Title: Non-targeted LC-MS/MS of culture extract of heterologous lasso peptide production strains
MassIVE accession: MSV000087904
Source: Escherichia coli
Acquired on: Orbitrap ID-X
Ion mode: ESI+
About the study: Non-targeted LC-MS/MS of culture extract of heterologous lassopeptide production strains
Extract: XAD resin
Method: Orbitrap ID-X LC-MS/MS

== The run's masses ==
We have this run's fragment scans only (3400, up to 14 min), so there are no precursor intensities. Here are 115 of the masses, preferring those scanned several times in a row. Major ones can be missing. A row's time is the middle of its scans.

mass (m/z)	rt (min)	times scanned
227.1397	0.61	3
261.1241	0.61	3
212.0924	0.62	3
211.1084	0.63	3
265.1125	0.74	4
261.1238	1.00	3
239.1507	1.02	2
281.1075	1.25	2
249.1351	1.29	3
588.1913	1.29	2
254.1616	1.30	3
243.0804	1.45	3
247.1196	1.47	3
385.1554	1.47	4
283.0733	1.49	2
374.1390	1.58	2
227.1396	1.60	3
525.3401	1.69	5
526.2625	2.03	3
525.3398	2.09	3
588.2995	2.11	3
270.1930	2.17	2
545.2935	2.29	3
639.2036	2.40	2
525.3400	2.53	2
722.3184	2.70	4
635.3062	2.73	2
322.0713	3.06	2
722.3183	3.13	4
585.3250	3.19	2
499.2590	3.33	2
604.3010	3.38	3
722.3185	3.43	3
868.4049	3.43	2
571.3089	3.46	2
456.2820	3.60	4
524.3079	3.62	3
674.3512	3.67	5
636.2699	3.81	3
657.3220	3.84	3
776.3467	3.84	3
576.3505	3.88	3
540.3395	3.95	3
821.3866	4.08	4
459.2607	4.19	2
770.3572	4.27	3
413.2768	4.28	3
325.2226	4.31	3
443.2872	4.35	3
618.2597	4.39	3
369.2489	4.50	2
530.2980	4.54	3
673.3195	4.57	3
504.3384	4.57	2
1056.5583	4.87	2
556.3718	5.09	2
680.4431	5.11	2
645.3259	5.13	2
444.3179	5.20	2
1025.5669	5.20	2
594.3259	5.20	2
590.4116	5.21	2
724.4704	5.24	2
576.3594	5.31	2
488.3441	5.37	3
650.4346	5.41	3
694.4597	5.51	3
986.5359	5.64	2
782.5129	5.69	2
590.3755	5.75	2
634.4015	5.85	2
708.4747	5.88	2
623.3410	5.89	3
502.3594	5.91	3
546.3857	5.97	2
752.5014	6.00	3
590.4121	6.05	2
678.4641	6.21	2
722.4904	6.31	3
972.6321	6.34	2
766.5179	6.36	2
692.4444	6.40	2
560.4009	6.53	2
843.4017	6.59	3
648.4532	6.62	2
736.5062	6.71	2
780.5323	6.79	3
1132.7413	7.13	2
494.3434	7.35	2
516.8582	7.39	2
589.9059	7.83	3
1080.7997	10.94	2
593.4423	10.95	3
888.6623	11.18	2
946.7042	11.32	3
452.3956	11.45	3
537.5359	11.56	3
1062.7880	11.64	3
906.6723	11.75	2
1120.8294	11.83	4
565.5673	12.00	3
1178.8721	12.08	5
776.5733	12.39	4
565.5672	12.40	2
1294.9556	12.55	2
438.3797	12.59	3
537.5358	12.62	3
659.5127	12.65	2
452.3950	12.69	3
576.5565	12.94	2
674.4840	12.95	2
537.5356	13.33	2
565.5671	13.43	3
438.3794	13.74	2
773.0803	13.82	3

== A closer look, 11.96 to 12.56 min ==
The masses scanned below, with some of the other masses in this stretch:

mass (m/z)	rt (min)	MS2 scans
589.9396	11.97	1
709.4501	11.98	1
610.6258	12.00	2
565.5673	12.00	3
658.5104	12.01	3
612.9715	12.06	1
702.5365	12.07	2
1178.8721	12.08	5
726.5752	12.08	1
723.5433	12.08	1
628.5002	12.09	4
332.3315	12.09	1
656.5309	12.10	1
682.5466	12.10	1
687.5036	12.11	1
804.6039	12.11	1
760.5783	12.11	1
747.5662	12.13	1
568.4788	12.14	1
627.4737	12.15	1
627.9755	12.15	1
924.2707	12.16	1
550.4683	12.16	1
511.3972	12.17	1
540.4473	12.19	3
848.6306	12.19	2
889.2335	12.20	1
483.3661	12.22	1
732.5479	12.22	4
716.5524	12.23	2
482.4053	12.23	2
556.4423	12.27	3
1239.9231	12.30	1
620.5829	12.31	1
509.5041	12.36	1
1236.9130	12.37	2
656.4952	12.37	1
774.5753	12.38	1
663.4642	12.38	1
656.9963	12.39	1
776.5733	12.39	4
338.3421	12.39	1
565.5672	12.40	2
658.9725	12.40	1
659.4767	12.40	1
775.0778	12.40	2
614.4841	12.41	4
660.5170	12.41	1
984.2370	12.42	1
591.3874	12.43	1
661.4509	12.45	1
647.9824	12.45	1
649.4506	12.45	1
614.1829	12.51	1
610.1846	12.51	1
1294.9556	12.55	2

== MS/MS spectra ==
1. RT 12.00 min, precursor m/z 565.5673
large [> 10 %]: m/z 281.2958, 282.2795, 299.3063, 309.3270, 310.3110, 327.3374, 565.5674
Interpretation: Likely N-[2-(hexadecanoylamino)ethyl]octadecanamide, CCCCCCCCCCCCCCCCCC(=O)NCCNC(=O)CCCCCCCCCCCCCCC or a close isomer (C36H72N2O2, [M+H]+). Confidence 0.73.
Peaks:
- m/z 281.2958 C18H37N2+
- m/z 282.2795 C18H36NO+
- m/z 299.3063 C18H39N2O+
- m/z 309.3270 C20H41N2+
- m/z 310.3110 C20H40NO+
- m/z 327.3374 C20H43N2O+
- m/z 565.5674 C36H73N2O2+ precursor

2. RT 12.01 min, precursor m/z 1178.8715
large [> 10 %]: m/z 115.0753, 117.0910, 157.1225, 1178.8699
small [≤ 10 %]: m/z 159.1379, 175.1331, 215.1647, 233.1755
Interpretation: Ion C60H124NO20+, likely [2M+NH4]+ of C30H60O10; structure open. This ion alone may not settle the call. Confidence 0.71.
Peaks:
- m/z 115.0753 C6H11O2+
- m/z 117.0910 C6H13O2+
- m/z 157.1225 C9H17O2+
- m/z 159.1379 C9H19O2+
- m/z 175.1331 C9H19O3+
- m/z 215.1647 C12H23O3+
- m/z 233.1755 C12H25O4+
- m/z 1178.8699 C60H124NO20+ precursor

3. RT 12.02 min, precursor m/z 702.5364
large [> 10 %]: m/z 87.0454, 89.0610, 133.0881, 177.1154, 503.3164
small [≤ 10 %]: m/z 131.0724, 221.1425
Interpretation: Best ion formula, uncertain: C35H76NO12+.

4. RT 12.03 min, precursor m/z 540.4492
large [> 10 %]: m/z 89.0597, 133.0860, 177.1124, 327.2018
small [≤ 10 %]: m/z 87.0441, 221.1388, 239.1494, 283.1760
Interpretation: [M+NH4]+ of C28H58O8; a weak lead is CCCCCCCCCCCCCCOCCOCCOCCOCCOCCOCCOCCO or something close to it. Confidence 0.61. Likely class: Organooxygen compounds.
Peaks:
- m/z 239.1494 C10H23O6+
- m/z 283.1760 C12H27O7+
- m/z 327.2018 C14H31O8+

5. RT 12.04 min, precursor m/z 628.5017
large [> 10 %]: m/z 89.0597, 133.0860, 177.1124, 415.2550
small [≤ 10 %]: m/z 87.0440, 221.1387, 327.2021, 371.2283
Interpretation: [M+NH4]+ of C32H66O10; a weak lead is CCCCCCCCCCCCCCOCCOCCOCCOCCOCCOCCOCCOCCOCCO or something close to it. Confidence 0.66.
Peaks:
- m/z 87.0440 C4H7O2+
- m/z 89.0597 C4H9O2+
- m/z 177.1124 C8H17O4+
- m/z 415.2550 C18H39O10+

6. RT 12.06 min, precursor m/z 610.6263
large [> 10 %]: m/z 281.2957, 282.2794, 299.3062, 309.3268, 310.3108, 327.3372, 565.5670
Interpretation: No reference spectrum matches. Tentative formulas, best first: C38H80N3O2+, score 0.78. The first would be C38H79N3O2 as [M+H]+. If C38H80N3O2+: assigned product ions: 565.5670 C36H73N2O2+, 327.3372 C20H43N2O+, 310.3108 C20H40NO+, 309.3268 C20H41N2+, 299.3062 C18H39N2O+, 282.2794 C18H36NO+, 281.2957 C18H37N2+. Mass differences fit C2H7N to 565.5670.

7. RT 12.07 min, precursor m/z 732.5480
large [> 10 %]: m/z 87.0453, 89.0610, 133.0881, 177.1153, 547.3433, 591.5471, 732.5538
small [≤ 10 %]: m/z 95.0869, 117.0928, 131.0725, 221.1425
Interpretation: Best ion formula, uncertain: C36H78NO13+. A better scan would help confirm this.

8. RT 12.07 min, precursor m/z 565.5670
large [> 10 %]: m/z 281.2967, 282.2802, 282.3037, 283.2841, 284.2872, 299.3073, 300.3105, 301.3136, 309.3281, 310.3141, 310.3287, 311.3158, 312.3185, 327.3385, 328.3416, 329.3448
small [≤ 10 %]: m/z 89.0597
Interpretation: The ion is C36H73N2O2+. Some main peaks are unassigned, so the spectrum may be mixed.

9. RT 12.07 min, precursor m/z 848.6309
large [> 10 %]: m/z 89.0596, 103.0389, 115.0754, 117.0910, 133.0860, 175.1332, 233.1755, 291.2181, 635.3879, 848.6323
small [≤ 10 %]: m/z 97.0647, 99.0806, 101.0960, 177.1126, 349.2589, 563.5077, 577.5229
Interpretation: Best ion formula, uncertain: C42H90NO15+. Confidence 0.56.
Peaks:
- m/z 89.0596 C4H9O2+
- m/z 97.0647 C6H9O+
- m/z 99.0806 C6H11O+
- m/z 103.0389 C4H7O3+
- m/z 115.0754 C6H11O2+
- m/z 117.0910 C6H13O2+
- m/z 175.1332 C9H19O3+
- m/z 177.1126 C8H17O4+
- m/z 233.1755 C12H25O4+
- m/z 291.2181 C15H31O5+
- m/z 349.2589 C18H37O6+
- m/z 635.3879 C28H59O15+
- m/z 848.6323 C42H90NO15+ precursor
Candidates for C42H86O15 [M+NH4]+, with the chance of each:
- CC(O)COC(C)COC(C)COC(C)COC(C)COC(C)COC(C)COC(C)COC(C)COC(C)COC(C)COC(C)COC(C)COC(C)CO (0.18)
- OCCCOCCCOCCCOCCCOCCCOCCCOCCCOCCCOCCCOCCCOCCCOCCCOCCCOCCCO (0.03)
- none of these (0.79)

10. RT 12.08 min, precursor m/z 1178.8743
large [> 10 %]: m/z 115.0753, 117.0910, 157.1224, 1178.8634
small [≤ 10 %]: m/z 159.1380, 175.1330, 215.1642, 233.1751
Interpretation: Best ion formula, uncertain: C60H124NO20+. This ion alone may not settle the call. Confidence 0.73.
Peaks:
- m/z 115.0753 C6H11O2+
- m/z 117.0910 C6H13O2+
- m/z 157.1224 C9H17O2+
- m/z 175.1330 C9H19O3+
- m/z 215.1642 C12H23O3+
- m/z 233.1751 C12H25O4+
- m/z 1178.8634 C60H124NO20+ precursor

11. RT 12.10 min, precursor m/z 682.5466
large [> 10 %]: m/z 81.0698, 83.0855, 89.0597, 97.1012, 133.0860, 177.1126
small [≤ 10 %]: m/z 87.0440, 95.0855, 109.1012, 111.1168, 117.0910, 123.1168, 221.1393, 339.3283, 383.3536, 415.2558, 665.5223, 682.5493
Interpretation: [M+NH4]+ of C36H72O10; a weak lead is CCCCCCCCC=CCCCCCCCCOCCOCCOCCOCCOCCOCCOCCOCCOCCO or something close to it. Confidence 0.60. Likely class: Organooxygen compounds.
Peaks:
- m/z 81.0698 C6H9+
- m/z 83.0855 C6H11+
- m/z 87.0440 C4H7O2+
- m/z 95.0855 C7H11+
- m/z 97.1012 C7H13+
- m/z 109.1012 C8H13+
- m/z 111.1168 C8H15+
- m/z 117.0910 C6H13O2+
- m/z 415.2558 C18H39O10+
- m/z 665.5223 C36H73O10+ (loss of NH3)
- m/z 682.5493 C36H76NO10+ precursor

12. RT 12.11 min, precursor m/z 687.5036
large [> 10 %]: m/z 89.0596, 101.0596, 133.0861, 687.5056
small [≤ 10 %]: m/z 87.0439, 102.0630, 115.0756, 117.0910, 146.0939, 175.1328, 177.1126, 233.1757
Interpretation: Elutes with scan 11, and the two masses fit one molecule, C36H72O10, as [M+NH4]+ there and [M+Na]+ here. [M+Na]+ of C36H72O10; a weak lead is CCCCCCCCC=CCCCCCCCCOCCOCCOCCOCCOCCOCCOCCOCCOCCO or something close to it. Confidence 0.55. Likely class: Organooxygen compounds. This ion alone may not settle the call.
Peaks:
- m/z 87.0439 C4H7O2+
- m/z 101.0596 C5H9O2+
- m/z 115.0756 C6H11O2+
- m/z 117.0910 C6H13O2+
- m/z 687.5056 C36H72NaO10+ precursor

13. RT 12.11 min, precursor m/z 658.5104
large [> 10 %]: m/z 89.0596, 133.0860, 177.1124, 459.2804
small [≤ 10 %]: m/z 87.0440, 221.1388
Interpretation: Ion C33H72NO11+, likely [M+NH4]+ of C33H68O11; structure open. Confidence 0.78.
Peaks:
- m/z 87.0440 C4H7O2+
- m/z 89.0596 C4H9O2+
- m/z 177.1124 C8H17O4+
- m/z 459.2804 C20H43O11+ (loss of C13H29N)
Candidates for C33H68O11 [M+NH4]+, with the chance of each:
- C13-Alcohol-10-ethoxylate, CCCCCCCCCCCCCOCCOCCOCCOCCOCCOCCOCCOCCOCCOCCO (0.23)
- CCCCCCCCCCCC(C)OCCOCCOCCOCCOCCOCCOCCOCCOCCOCCO (0.20)
- CC(C)CCCCCCCCCCOCCOCCOCCOCCOCCOCCOCCOCCOCCOCCO (0.05)
- none of these (0.52)

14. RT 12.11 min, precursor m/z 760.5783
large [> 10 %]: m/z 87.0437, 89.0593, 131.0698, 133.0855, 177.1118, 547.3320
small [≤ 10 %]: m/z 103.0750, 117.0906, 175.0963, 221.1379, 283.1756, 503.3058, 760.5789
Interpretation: Ion C38H82NO13+, likely [M+NH4]+ of C38H78O13; structure open. Confidence 0.81. Likely class: Organooxygen compounds.
Peaks:
- m/z 87.0437 C4H7O2+
- m/z 89.0593 C4H9O2+
- m/z 117.0906 C6H13O2+
- m/z 131.0698 C6H11O3+
- m/z 177.1118 C8H17O4+
- m/z 221.1379 C10H21O5+
- m/z 547.3320 C24H51O13+
- m/z 760.5789 C38H82NO13+ precursor
Candidates for C38H78O13 [M+NH4]+, with the chance of each:
- CCCCCCCCCCCCCCOCCOCCOCCOCCOCCOCCOCCOCCOCCOCCOCCOCCO (0.36)
- CCCCCCCCCCCCC(C)OCCOCCOCCOCCOCCOCCOCCOCCOCCOCCOCCOCCO (in silico) (0.03)
- none of these (0.61)

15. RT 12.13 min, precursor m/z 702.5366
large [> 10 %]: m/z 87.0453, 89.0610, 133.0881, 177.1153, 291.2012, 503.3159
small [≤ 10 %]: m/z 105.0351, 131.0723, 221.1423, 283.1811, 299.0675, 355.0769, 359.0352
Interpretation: Best ion formula, uncertain: C35H76NO12+.

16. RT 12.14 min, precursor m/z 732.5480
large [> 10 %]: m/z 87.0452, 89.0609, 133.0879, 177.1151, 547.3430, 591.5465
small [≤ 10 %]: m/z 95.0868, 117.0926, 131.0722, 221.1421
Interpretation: Best ion formula, uncertain: C36H78NO13+. A better scan would help confirm this.

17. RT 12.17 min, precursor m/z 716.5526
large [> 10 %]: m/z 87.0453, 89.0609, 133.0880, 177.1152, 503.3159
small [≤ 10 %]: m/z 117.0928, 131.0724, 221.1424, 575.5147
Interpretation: Best ion formula, uncertain: C36H78NO12+. A better scan would help confirm this.

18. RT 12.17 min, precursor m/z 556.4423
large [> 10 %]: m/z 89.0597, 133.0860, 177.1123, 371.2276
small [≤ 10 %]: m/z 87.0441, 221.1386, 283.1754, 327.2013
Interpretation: Likely Octaethylene glycol monododecyl ether, CCCCCCCCCCCCOCCOCCOCCOCCOCCOCCOCCOCCO or a close isomer (C28H58O9, [M+NH4]+). Confidence 0.71. Likely class: Organooxygen compounds.
Peaks:
- m/z 87.0441 C4H7O2+
- m/z 89.0597 C4H9O2+
- m/z 177.1123 C8H17O4+
- m/z 283.1754 C12H27O7+
- m/z 327.2013 C14H31O8+
- m/z 371.2276 C16H35O9+ (loss of C12H27N)

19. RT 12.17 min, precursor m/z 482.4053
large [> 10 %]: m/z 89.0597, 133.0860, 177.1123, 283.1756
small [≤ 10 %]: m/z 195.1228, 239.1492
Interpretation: Ion C25H56NO7+, likely [M+NH4]+ of C25H52O7; structure open. Confidence 0.89. Likely class: Organooxygen compounds.
Peaks:
- m/z 195.1228 C8H19O5+
- m/z 239.1492 C10H23O6+
- m/z 283.1756 C12H27O7+ (loss of C13H29N)
Candidates for C25H52O7 [M+NH4]+, with the chance of each:
- CCCCCCCCCCCCCOCCOCCOCCOCCOCCOCCO (0.27)
- CCCCCCCCCCCC(C)OCCOCCOCCOCCOCCOCCO (in silico) (0.08)
- none of these (0.65)

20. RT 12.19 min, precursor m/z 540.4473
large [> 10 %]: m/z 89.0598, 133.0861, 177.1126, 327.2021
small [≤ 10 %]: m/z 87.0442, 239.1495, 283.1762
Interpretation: [M+NH4]+ of C28H58O8; a weak lead is CCCCCCCCCCCCCCOCCOCCOCCOCCOCCOCCOCCO or something close to it. Confidence 0.61. Likely class: Organooxygen compounds.
Peaks:
- m/z 239.1495 C10H23O6+
- m/z 283.1762 C12H27O7+
- m/z 327.2021 C14H31O8+

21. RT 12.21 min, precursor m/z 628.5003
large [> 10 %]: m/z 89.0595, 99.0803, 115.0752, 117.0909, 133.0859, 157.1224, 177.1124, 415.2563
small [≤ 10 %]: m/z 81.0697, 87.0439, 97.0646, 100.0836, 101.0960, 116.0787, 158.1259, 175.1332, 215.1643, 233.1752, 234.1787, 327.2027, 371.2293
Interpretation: [M+NH4]+ of C32H66O10; a weak lead is CCCCCCCCCCCCCCOCCOCCOCCOCCOCCOCCOCCOCCOCCO or something close to it. Confidence 0.58.
Peaks:
- m/z 81.0697 C6H9+
- m/z 87.0439 C4H7O2+
- m/z 89.0595 C4H9O2+
- m/z 97.0646 C6H9O+
- m/z 99.0803 C6H11O+
- m/z 101.0960 C6H13O+
- m/z 115.0752 C6H11O2+
- m/z 117.0909 C6H13O2+
- m/z 157.1224 C9H17O2+
- m/z 175.1332 C9H19O3+
- m/z 177.1124 C8H17O4+
- m/z 233.1752 C12H25O4+

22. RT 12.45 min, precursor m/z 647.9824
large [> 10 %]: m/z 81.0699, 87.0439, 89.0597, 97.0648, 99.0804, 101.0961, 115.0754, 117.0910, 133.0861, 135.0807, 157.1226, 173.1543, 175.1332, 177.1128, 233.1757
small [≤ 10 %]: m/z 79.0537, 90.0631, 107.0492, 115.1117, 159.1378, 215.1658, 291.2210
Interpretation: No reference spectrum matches. No formula scored well. By mass alone: 173.1543 C10H21O2+, 159.1378 C9H19O2+, 157.1226 C9H17O2+, 135.0807 C9H11O+, 117.0910 C6H13O2+, 115.1117 C7H15O+, 115.0754 C6H11O2+, 107.0492 C7H7O+, 101.0961 C6H13O+, 99.0804 C6H11O+, 97.0648 C6H9O+, 89.0597 C4H9O2+, 87.0439 C4H7O2+, 81.0699 C6H9+, 79.0537 C6H7+. Often a marker: 89.0597 (polyethylene glycol unit); isomers are possible.

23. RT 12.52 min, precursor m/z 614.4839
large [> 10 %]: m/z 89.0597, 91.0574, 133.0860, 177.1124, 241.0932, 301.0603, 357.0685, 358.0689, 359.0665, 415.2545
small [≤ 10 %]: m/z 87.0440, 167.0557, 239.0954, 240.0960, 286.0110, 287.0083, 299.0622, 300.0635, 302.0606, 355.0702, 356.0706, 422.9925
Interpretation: Best ion formula, uncertain: C31H68NO10+. Confidence 0.57.
Peaks:
- m/z 87.0440 C4H7O2+
- m/z 89.0597 C4H9O2+
- m/z 167.0557 C5H11O6+
- m/z 177.1124 C8H17O4+
- m/z 415.2545 C18H39O10+ (loss of C13H29N)
Candidates for C31H64O10 [M+NH4]+, with the chance of each:
- CCCCCCCCCCCCCOCCOCCOCCOCCOCCOCCOCCOCCOCCO (0.18)
- none of these (0.82)

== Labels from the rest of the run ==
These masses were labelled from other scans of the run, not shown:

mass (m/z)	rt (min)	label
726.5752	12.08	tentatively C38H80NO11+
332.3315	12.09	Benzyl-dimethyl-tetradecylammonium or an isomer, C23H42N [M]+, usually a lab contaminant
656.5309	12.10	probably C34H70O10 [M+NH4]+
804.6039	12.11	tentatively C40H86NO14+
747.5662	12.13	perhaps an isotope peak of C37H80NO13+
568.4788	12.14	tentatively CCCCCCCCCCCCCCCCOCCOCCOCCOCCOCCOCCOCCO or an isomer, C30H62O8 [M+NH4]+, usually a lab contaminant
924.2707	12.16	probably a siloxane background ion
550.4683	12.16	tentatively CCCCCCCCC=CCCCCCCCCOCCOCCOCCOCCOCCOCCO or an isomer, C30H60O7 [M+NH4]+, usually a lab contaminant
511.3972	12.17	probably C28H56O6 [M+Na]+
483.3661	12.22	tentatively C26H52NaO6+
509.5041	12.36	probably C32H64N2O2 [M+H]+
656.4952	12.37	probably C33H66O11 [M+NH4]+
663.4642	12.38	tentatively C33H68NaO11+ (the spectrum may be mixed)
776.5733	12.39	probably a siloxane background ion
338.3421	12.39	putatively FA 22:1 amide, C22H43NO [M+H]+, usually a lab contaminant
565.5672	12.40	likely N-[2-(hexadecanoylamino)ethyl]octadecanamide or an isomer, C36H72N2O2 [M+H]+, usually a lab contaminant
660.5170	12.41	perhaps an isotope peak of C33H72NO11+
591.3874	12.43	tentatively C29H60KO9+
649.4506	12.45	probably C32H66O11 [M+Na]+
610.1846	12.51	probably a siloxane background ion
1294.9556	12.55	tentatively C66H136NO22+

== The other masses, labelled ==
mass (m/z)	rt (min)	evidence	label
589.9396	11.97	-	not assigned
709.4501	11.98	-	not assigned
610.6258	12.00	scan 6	not assigned
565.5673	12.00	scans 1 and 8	likely N-[2-(hexadecanoylamino)ethyl]octadecanamide or an isomer, C36H72N2O2 [M+H]+, usually a lab contaminant
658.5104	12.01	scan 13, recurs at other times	probably C33H68O11 [M+NH4]+ (perhaps background, or a peak's tail)
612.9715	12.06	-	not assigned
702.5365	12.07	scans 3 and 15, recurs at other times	tentatively C35H76NO12+ (perhaps background, or a peak's tail)
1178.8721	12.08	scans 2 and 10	probably C30H60O10 [2M+NH4]+
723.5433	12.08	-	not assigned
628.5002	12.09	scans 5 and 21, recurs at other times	tentatively CCCCCCCCCCCCCCOCCOCCOCCOCCOCCOCCOCCOCCOCCO or an isomer, C32H66O10 [M+NH4]+, usually a lab contaminant (perhaps background, or a peak's tail)
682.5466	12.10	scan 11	tentatively CCCCCCCCC=CCCCCCCCCOCCOCCOCCOCCOCCOCCOCCOCCOCCO or an isomer, C36H72O10 [M+NH4]+, usually a lab contaminant
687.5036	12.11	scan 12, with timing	probably [M+Na]+ of the molecule that gives 682.5466 (C36H72O10), usually a lab contaminant
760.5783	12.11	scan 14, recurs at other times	probably C38H78O13 [M+NH4]+ (perhaps background, or a peak's tail)
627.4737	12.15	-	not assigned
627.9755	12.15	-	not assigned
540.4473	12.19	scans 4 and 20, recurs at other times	tentatively CCCCCCCCCCCCCCOCCOCCOCCOCCOCCOCCOCCO or an isomer, C28H58O8 [M+NH4]+, usually a lab contaminant (perhaps background, or a peak's tail)
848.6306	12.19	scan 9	tentatively C42H90NO15+
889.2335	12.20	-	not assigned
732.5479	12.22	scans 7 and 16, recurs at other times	tentatively C36H78NO13+ (perhaps background, or a peak's tail)
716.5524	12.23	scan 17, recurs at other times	tentatively C36H78NO12+ (perhaps background, or a peak's tail)
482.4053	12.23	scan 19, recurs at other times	probably C25H52O7 [M+NH4]+ (perhaps background, or a peak's tail)
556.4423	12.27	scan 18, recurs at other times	likely Octaethylene glycol monododecyl ether or an isomer, C28H58O9 [M+NH4]+, usually a lab contaminant (perhaps background, or a peak's tail)
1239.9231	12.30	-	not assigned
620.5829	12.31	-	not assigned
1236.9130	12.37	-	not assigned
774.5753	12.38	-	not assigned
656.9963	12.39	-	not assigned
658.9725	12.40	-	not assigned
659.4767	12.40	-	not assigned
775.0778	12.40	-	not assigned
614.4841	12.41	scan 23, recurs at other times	tentatively C31H68NO10+ (perhaps background, or a peak's tail)
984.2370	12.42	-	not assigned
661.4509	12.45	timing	probably [M+Na]+ of the molecule that gives 656.4952 (C33H66O11)
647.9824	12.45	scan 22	not assigned
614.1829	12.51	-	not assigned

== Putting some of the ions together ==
- At 12.10 min, 2 masses probably come from one molecule, tentatively CCCCCCCCC=CCCCCCCCCOCCOCCOCCOCCOCCOCCOCCOCCOCCO or an isomer (C36H72O10), usually a lab contaminant: 682.5466 [M+NH4]+ and 687.5036 [M+Na]+.
- At 12.37 min, 2 masses probably come from one molecule, C33H66O11: 656.4952 [M+NH4]+ and 661.4509 [M+Na]+.